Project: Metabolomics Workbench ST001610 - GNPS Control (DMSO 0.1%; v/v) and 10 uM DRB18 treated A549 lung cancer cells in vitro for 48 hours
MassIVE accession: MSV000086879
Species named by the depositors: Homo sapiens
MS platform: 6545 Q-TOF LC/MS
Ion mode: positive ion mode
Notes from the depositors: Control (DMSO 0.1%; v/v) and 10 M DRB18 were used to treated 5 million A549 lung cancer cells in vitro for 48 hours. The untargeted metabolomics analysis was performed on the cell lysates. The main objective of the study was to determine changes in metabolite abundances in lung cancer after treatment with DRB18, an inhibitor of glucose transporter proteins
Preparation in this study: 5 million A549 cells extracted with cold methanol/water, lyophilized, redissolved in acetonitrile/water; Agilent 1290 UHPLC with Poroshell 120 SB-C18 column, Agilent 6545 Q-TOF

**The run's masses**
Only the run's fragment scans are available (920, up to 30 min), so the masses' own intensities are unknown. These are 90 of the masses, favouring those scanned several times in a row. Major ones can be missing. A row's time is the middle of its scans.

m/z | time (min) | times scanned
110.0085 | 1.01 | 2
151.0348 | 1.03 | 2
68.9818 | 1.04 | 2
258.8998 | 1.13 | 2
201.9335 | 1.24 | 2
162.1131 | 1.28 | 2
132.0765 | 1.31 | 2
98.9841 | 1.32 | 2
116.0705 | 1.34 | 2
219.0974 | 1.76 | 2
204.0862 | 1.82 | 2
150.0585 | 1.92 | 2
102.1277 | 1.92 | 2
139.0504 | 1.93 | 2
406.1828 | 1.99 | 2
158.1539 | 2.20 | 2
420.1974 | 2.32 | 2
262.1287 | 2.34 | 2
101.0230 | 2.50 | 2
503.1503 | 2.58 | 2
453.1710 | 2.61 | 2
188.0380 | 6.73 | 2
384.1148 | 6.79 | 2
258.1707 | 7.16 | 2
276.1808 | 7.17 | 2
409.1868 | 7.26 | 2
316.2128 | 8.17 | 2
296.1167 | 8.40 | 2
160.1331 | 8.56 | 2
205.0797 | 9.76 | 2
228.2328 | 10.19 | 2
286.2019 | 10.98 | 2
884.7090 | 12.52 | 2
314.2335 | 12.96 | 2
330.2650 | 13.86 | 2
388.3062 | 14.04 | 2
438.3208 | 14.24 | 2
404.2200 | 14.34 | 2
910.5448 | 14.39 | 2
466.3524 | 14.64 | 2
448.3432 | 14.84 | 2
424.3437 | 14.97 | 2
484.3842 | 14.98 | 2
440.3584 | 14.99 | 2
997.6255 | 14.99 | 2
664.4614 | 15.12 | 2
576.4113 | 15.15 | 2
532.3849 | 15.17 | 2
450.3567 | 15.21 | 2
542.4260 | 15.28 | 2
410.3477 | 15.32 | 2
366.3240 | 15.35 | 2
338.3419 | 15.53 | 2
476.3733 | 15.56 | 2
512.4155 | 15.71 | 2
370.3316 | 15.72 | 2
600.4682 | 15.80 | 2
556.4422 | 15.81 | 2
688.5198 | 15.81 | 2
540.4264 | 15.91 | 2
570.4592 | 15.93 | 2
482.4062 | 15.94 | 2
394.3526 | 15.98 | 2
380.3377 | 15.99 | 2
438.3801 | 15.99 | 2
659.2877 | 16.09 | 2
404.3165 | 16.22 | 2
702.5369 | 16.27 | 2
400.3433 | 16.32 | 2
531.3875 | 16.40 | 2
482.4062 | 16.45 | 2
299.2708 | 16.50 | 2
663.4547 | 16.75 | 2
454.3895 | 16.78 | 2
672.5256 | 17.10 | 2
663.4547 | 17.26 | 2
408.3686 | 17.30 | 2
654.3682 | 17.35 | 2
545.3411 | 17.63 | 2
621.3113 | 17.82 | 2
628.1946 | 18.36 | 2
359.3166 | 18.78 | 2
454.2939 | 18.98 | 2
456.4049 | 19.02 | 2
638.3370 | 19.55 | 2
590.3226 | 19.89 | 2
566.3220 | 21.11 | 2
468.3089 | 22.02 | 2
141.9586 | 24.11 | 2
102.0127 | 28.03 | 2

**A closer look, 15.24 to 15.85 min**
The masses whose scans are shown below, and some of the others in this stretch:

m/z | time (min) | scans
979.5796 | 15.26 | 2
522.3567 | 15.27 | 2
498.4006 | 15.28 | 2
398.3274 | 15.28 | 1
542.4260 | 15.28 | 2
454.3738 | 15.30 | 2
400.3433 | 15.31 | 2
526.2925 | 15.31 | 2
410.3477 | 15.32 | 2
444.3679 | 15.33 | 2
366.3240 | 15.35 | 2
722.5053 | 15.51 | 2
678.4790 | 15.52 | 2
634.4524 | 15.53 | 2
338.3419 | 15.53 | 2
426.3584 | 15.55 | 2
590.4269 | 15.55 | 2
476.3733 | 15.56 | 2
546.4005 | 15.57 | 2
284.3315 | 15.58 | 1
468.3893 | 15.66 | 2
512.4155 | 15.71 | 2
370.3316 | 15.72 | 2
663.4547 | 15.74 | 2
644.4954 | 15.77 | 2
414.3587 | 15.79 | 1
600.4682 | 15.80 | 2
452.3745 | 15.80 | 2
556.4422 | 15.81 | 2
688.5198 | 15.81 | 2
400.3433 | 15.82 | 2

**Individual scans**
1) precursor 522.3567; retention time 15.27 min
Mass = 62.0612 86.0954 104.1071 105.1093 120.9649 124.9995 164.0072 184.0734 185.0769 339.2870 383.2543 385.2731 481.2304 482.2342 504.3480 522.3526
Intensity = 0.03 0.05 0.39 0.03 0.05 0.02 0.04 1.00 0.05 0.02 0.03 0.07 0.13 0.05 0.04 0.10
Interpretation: Lipid: LPC 18:1 (C26H52NO7P, [M+H]+). Double-bond position and branching are not determined.
Assigned peaks:
- m/z 86.0954 C5H12N+
- m/z 104.1071 C5H14NO+
- m/z 184.0734 C5H15NO4P+
- m/z 522.3526 precursor

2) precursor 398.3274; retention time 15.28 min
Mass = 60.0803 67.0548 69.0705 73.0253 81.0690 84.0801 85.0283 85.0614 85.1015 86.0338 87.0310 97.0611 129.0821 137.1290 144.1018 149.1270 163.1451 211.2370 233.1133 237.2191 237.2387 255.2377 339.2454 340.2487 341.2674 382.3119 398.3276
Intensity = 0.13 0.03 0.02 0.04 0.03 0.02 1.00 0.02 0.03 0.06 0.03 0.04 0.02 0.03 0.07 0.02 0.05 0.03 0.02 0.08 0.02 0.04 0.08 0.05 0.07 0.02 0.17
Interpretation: Composition C23H44NO4+; not identified further. (p = 0.99). Class: Fatty Acyls.
Assigned peaks:
- m/z 60.0803 C3H10N+
- m/z 85.0283 C4H5O2+
- m/z 144.1018 C7H14NO2+
- m/z 340.2487 C19H34NO4+ (C4H10 lost)
- m/z 341.2674 C20H37O4+ (C3H7N lost)
- m/z 398.3276 precursor

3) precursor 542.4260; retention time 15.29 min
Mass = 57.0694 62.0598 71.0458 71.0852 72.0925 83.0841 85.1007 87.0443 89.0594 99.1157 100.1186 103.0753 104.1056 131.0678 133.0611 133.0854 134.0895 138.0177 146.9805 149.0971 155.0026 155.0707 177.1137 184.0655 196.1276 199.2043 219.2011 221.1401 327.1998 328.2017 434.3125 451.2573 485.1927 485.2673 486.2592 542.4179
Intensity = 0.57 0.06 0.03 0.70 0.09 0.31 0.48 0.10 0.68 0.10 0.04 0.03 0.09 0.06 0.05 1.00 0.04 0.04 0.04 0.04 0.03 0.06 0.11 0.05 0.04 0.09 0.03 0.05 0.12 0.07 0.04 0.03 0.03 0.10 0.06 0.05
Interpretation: Composition C27H60NO9+; not identified further. (p = 1.00). Class: Organooxygen compounds.
Assigned peaks:
- m/z 57.0694 C4H9+
- m/z 71.0852 C5H11+
- m/z 85.1007 C6H13+
- m/z 87.0443 C4H7O2+
- m/z 89.0594 C4H9O2+
- m/z 99.1157 C7H15+
- m/z 133.0854 C6H13O3+
- m/z 155.0707 C8H11O3+
- m/z 177.1137 C11H15NO+•
- m/z 199.2043 C13H27O+
- m/z 327.1998 C14H31O8+

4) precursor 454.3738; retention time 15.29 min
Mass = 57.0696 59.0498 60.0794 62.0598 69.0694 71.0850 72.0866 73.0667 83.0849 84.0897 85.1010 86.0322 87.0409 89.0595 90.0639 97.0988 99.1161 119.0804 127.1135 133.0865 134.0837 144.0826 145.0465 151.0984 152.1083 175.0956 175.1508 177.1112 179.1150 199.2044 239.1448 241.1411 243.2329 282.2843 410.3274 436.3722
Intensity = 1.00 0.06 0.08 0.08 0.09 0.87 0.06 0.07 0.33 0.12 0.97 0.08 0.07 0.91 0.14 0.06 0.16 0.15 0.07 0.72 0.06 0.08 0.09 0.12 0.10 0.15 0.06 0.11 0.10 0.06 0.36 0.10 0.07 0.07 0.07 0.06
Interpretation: Likely formula C23H48O7 ([M+NH4]+, ion C23H52NO7+). (p = 0.95). Class: Organooxygen compounds.
Assigned peaks:
- m/z 57.0696 C4H9+
- m/z 59.0498 C3H7O+
- m/z 69.0694 C5H9+
- m/z 71.0850 C5H11+
- m/z 83.0849 C6H11+
- m/z 85.1010 C6H13+
- m/z 89.0595 C4H9O2+
- m/z 99.1161 C7H15+
- m/z 133.0865 C6H13O3+
- m/z 151.0984 C9H13NO+•
- m/z 175.0956 C8H15O4+
- m/z 177.1112 C8H17O4+
- m/z 199.2044 C13H27O+
- m/z 243.2329 C15H31O2+
Ranked candidates for C23H48O7 [M+NH4]+:
- CCCCCCCCCCOCC(C)OCCOCCOCCOCCOCCO (in silico), p=17%
- other, p=83%

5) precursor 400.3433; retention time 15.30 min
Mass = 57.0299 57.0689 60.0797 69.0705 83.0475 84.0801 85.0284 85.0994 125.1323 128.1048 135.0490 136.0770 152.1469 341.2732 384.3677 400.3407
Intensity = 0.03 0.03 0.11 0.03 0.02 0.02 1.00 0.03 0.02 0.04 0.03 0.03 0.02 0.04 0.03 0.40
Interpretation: Composition C23H46NO4+; not identified further. (p = 1.00). Class: Fatty Acyls.
Assigned peaks:
- m/z 60.0797 C3H10N+
- m/z 85.0284 C4H5O2+
- m/z 400.3407 precursor

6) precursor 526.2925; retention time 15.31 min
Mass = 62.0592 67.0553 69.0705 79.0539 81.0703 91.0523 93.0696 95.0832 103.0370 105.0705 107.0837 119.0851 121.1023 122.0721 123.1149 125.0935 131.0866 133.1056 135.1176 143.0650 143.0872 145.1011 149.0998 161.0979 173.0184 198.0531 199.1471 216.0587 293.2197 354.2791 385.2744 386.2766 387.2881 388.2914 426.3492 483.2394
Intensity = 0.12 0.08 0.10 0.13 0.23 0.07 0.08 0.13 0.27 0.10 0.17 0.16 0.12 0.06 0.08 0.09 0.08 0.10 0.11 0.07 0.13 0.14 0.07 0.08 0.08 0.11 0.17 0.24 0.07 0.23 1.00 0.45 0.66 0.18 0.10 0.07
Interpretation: lysophosphatidylethanolamine; LPE 22:6; C27H44NO7P; [M+H]+.
Assigned peaks:
- m/z 62.0592 C2H8NO+
- m/z 69.0705 C5H9+
- m/z 79.0539 C6H7+
- m/z 81.0703 C6H9+
- m/z 93.0696 C7H9+
- m/z 105.0705 C8H9+
- m/z 119.0851 C9H11+
- m/z 135.1176 C10H15+
- m/z 145.1011 C11H13+
- m/z 198.0531 C5H13NO5P+
- m/z 199.1471 C15H19+
- m/z 354.2791 C24H36NO+ (C3H9O6P lost)
- m/z 385.2744 C25H37O3+ (C2H8NO4P lost)
- m/z 387.2881 C25H39O3+ (C2H6NO4P lost)

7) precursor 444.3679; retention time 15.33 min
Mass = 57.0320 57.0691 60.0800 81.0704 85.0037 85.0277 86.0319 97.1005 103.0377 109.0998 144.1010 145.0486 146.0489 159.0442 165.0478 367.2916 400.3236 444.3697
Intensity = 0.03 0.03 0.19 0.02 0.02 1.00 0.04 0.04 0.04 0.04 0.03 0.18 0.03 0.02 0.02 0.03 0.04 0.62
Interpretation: acylcarnitine; CAR 18:0;O; C25H49NO5; [M+H]+.
Assigned peaks:
- m/z 60.0800 C3H10N+
- m/z 85.0277 C4H5O2+
- m/z 145.0486 C6H9O4+
- m/z 444.3697 precursor

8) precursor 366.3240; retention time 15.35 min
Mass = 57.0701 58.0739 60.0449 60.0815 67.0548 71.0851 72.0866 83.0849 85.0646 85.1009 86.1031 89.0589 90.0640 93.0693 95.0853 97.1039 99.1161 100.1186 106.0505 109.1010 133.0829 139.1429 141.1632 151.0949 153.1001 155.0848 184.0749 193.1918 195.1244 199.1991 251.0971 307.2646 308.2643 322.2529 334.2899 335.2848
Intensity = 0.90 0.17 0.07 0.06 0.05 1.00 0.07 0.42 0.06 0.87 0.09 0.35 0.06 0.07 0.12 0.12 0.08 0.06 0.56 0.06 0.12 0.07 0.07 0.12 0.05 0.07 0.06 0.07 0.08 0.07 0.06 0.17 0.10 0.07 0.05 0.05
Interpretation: Composition C19H44NO5+; not identified further. (p = 0.98). Class: Organooxygen compounds.
Assigned peaks:
- m/z 57.0701 C4H9+
- m/z 67.0548 C5H7+
- m/z 71.0851 C5H11+
- m/z 83.0849 C6H11+
- m/z 85.0646 C5H9O+
- m/z 85.1009 C6H13+
- m/z 93.0693 C7H9+
- m/z 95.0853 C7H11+
- m/z 99.1161 C7H15+
- m/z 109.1010 C8H13+
- m/z 141.1632 C10H21+

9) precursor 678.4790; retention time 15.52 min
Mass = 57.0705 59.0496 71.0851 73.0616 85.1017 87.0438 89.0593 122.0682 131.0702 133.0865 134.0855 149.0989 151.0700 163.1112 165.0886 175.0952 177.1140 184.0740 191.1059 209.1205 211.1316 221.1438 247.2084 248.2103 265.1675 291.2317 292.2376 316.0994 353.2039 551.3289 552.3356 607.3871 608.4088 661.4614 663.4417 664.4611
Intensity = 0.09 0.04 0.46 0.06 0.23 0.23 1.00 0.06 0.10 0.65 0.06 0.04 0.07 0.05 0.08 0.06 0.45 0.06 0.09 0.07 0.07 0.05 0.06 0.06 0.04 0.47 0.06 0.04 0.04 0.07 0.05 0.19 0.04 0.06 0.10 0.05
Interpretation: Composition C35H68NO11+; not identified further. (p = 0.99). Class: Phenol ethers.
Assigned peaks:
- m/z 57.0705 C4H9+
- m/z 59.0496 C3H7O+
- m/z 71.0851 C5H11+
- m/z 85.1017 C6H13+
- m/z 87.0438 C4H7O2+
- m/z 89.0593 C4H9O2+
- m/z 131.0702 C6H11O3+
- m/z 133.0865 C6H13O3+
- m/z 163.1112 C11H15O+
- m/z 175.0952 C8H15O4+
- m/z 177.1140 C11H15NO+•
- m/z 191.1059 C12H15O2+
- m/z 211.1316 C12H19O3+
- m/z 291.2317 C19H31O2+
- m/z 552.3356 C26H50NO11+ (C9H18 lost)
- m/z 664.4611 C34H66NO11+ (CH2 lost)

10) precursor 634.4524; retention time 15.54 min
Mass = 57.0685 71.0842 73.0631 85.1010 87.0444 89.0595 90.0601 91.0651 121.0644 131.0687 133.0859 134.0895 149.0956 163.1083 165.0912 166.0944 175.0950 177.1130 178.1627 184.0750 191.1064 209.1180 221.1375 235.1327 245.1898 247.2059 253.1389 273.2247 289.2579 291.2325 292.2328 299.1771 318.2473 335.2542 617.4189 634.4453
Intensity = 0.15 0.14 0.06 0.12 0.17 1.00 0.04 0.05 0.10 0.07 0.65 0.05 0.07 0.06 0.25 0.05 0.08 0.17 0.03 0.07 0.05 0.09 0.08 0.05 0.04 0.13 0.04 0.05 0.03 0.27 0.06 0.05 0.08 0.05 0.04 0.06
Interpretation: Tentative: Nonoxynol-9 (C33H60O10, [M+NH4]+), c1(OCCOCCOCCOCCOCCOCCOCCOCCOCCO)ccc(CCCCCCCCC)cc1, or a close isomer. Belongs to Benzenoids / Phenol ethers.
Assigned peaks:
- m/z 85.1010 C6H13+
- m/z 87.0444 C4H7O2+
- m/z 89.0595 C4H9O2+
- m/z 121.0644 C8H9O+
- m/z 133.0859 C6H13O3+
- m/z 149.0956 C10H13O+
- m/z 165.0912 C10H13O2+
- m/z 191.1064 C12H15O2+
- m/z 209.1180 C12H17O3+
- m/z 221.1375 C10H21O5+
- m/z 247.2059 C17H27O+
- m/z 291.2325 C19H31O2+
- m/z 634.4453 precursor

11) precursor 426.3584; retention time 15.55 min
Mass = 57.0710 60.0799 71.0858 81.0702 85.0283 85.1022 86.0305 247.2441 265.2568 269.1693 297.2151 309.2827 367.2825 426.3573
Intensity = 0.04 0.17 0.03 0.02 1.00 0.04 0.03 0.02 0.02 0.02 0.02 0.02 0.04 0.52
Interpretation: Composition C25H48NO4+; not identified further. (p = 1.00). Class: Fatty Acyls.
Assigned peaks:
- m/z 60.0799 C3H10N+
- m/z 85.0283 C4H5O2+
- m/z 367.2825 C22H39O4+ (C3H9N lost)
- m/z 426.3573 precursor

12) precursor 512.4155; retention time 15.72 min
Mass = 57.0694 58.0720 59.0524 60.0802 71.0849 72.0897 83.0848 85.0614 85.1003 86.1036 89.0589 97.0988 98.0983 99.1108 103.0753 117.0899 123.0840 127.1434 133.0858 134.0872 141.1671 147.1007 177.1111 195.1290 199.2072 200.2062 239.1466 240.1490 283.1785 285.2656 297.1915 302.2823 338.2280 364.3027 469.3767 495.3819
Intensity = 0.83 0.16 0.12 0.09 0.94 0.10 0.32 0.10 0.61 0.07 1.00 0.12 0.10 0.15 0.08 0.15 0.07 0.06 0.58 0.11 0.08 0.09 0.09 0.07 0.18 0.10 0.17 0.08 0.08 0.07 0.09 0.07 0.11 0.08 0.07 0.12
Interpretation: Likely formula C26H54O8 ([M+NH4]+, ion C26H58NO8+). (p = 0.93). Class: Organooxygen compounds.
Assigned peaks:
- m/z 57.0694 C4H9+
- m/z 71.0849 C5H11+
- m/z 83.0848 C6H11+
- m/z 85.1003 C6H13+
- m/z 89.0589 C4H9O2+
- m/z 103.0753 C5H11O2+
- m/z 117.0899 C6H13O2+
- m/z 133.0858 C6H13O3+
- m/z 147.1007 C7H15O3+
- m/z 177.1111 C8H17O4+
- m/z 297.1915 C13H29O7+
Ranked candidates for C26H54O8 [M+NH4]+:
- Dodecylheptaglycol, CCCCCCCCCCCCOCCOCCOCCOCCOCCOCCOCCO, p=53%
- other, p=47%

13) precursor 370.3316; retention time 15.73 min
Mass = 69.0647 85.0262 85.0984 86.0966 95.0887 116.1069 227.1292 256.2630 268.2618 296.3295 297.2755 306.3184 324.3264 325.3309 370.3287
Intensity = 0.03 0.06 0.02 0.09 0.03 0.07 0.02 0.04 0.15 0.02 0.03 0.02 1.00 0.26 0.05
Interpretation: Likely formula C22H43NO3 ([M+H]+, ion C22H44NO3+). (p = 0.95).
Assigned peaks:
- m/z 86.0966 C5H12N+
- m/z 116.1069 C6H14NO+
- m/z 256.2630 C16H34NO+ (C6H10O2 lost)
- m/z 268.2618 C17H34NO+ (C5H10O2 lost)
- m/z 324.3264 C21H42NO+ (CH2O2 lost)
- m/z 370.3287 precursor

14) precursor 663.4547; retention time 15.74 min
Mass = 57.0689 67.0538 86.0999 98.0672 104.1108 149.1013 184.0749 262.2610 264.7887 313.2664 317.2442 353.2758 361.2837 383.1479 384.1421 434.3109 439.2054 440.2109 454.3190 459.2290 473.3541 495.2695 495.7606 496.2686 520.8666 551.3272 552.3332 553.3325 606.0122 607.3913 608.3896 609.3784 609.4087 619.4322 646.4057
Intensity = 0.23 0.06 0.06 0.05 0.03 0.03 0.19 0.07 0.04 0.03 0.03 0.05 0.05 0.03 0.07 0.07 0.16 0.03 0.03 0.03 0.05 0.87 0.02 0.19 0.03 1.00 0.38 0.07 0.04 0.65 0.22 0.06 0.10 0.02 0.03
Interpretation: [M+H]+ of C42H63O4P; probably Tris(2,4-di-tert-butylphenyl)phosphate, CC(C)(C)c1ccc(OP(=O)(Oc2ccc(C(C)(C)C)cc2C(C)(C)C)Oc2ccc(C(C)(C)C)cc2C(C)(C)C)c(C(C)(C)C)c1 or a near isomer. (p = 0.71). Class: Organic phosphoric acids and derivatives.
Assigned peaks:
- m/z 57.0689 C4H9+
- m/z 67.0538 C5H7+
- m/z 551.3272 C34H48O4P+ (C8H16 lost)
- m/z 607.3913 C38H56O4P+ (C4H8 lost)
- m/z 609.4087 C38H58O4P+ (C4H6 lost)
Ranked candidates for C42H63O4P [M+H]+:
- Tris(2,4-di-tert-butylphenyl)phosphate, CC(C)(C)c1ccc(OP(=O)(Oc2ccc(C(C)(C)C)cc2C(C)(C)C)Oc2ccc(C(C)(C)C)cc2C(C)(C)C)c(C(C)(C)C)c1, p=40%
- other, p=60%

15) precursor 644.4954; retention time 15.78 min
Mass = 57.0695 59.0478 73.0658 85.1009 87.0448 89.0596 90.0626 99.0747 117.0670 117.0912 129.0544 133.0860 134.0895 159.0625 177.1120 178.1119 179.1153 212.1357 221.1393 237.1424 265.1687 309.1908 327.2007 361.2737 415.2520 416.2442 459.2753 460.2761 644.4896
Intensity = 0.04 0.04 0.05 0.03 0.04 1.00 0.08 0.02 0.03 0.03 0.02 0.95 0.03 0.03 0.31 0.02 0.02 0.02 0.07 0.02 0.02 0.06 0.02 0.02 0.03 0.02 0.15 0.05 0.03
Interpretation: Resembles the [M+NH4]+ spectrum of Polidocanol (CCCCCCCCCCCCOCCOCCOCCOCCOCCOCCOCCOCCOCCO, m/z 600.4681); the precursor differs by +C2H4O. That gives C32H66O11 ([M+NH4]+). The scaffold is a hypothesis.
Assigned peaks:
- m/z 57.0695 C4H9+
- m/z 85.1009 C6H13+
- m/z 87.0448 C4H7O2+
- m/z 89.0596 C4H9O2+
- m/z 117.0912 C6H13O2+
- m/z 133.0860 C6H13O3+
- m/z 177.1120 C8H17O4+
- m/z 221.1393 C10H21O5+
- m/z 309.1908 C14H29O7+
- m/z 327.2007 C14H31O8+
- m/z 415.2520 C18H39O10+
- m/z 644.4896 precursor

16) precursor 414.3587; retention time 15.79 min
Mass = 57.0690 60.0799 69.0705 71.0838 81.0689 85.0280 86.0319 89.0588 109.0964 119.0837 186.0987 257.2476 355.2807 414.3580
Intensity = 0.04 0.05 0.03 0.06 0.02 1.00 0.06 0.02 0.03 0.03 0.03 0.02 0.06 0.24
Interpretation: acylcarnitine; CAR 17:0; C24H47NO4; [M+H]+. The spectrum gives chain length, not branching or attachment site.
Assigned peaks:
- m/z 60.0799 C3H10N+
- m/z 85.0280 C4H5O2+
- m/z 414.3580 precursor

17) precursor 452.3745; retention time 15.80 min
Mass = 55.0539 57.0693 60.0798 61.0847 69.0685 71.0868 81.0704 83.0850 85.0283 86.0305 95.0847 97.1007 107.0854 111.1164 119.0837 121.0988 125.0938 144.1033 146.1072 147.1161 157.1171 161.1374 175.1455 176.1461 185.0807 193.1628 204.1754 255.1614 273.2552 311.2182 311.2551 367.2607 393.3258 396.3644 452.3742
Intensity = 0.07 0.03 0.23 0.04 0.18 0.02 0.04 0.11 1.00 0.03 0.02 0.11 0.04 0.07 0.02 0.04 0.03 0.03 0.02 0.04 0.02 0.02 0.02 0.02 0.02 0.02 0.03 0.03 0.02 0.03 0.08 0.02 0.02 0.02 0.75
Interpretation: Composition C27H50NO4+; not identified further. (p = 1.00). Class: Fatty Acyls.
Assigned peaks:
- m/z 55.0539 C4H7+
- m/z 60.0798 C3H10N+
- m/z 83.0850 C6H11+
- m/z 85.0283 C4H5O2+
- m/z 97.1007 C7H13+
- m/z 111.1164 C8H15+
- m/z 147.1161 C11H15+
- m/z 452.3742 precursor

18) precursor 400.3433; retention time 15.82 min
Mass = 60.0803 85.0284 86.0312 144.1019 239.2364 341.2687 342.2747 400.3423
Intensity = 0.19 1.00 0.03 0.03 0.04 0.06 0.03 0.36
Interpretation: Composition C23H46NO4+; not identified further. (p = 1.00). Class: Fatty Acyls.
Assigned peaks:
- m/z 60.0803 C3H10N+
- m/z 85.0284 C4H5O2+
- m/z 341.2687 C20H37O4+ (C3H9N lost)
- m/z 400.3423 precursor

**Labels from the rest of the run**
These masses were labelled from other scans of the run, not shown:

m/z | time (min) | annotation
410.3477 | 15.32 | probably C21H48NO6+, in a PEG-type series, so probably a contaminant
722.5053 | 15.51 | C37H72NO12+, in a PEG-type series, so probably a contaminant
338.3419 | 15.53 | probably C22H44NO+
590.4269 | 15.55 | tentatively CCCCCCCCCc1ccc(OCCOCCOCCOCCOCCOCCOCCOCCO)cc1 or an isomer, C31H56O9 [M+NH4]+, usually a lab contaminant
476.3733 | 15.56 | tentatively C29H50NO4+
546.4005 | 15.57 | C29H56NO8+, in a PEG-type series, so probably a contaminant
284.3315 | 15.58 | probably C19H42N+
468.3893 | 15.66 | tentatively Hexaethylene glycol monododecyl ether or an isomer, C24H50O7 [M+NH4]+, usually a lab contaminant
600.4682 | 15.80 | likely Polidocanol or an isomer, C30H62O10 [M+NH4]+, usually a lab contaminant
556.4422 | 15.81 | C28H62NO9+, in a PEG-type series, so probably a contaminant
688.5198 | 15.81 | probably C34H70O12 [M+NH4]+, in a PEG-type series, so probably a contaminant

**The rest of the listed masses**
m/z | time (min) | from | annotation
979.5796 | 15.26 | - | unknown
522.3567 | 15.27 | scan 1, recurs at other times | LPC 18:1, C26H52NO7P [M+H]+ (perhaps background, or a peak's tail)
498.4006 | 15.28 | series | likely an ethoxylated polymer, in a series 44.026 Da apart in neutral mass
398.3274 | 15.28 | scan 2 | C23H44NO4+
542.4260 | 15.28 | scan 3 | C27H60NO9+, in a PEG-type series, so probably a contaminant
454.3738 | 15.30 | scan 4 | probably C23H48O7 [M+NH4]+, in a PEG-type series, so probably a contaminant
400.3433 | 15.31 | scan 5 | C23H46NO4+
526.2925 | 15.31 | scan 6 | LPE 22:6, C27H44NO7P [M+H]+
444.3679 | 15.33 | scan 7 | CAR 18:0;O, C25H49NO5 [M+H]+
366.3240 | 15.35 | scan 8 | C19H44NO5+, in a PEG-type series, so probably a contaminant
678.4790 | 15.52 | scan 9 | C35H68NO11+, in a PEG-type series, so probably a contaminant
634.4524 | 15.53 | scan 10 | tentatively Nonoxynol-9 or an isomer, C33H60O10 [M+NH4]+, usually a lab contaminant
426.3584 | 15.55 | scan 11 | C25H48NO4+
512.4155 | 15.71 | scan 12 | probably C26H54O8 [M+NH4]+, in a PEG-type series, so probably a contaminant
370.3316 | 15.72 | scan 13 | probably C22H43NO3 [M+H]+
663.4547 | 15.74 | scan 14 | likely Tris(2,4-di-tert-butylphenyl)phosphate or an isomer, C42H63O4P [M+H]+, usually a lab contaminant
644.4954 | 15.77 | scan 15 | probably C32H66O11 [M+NH4]+, in a PEG-type series, so probably a contaminant
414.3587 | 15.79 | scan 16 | CAR 17:0, C24H47NO4 [M+H]+
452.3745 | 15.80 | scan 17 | C27H50NO4+
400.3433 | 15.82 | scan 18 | C23H46NO4+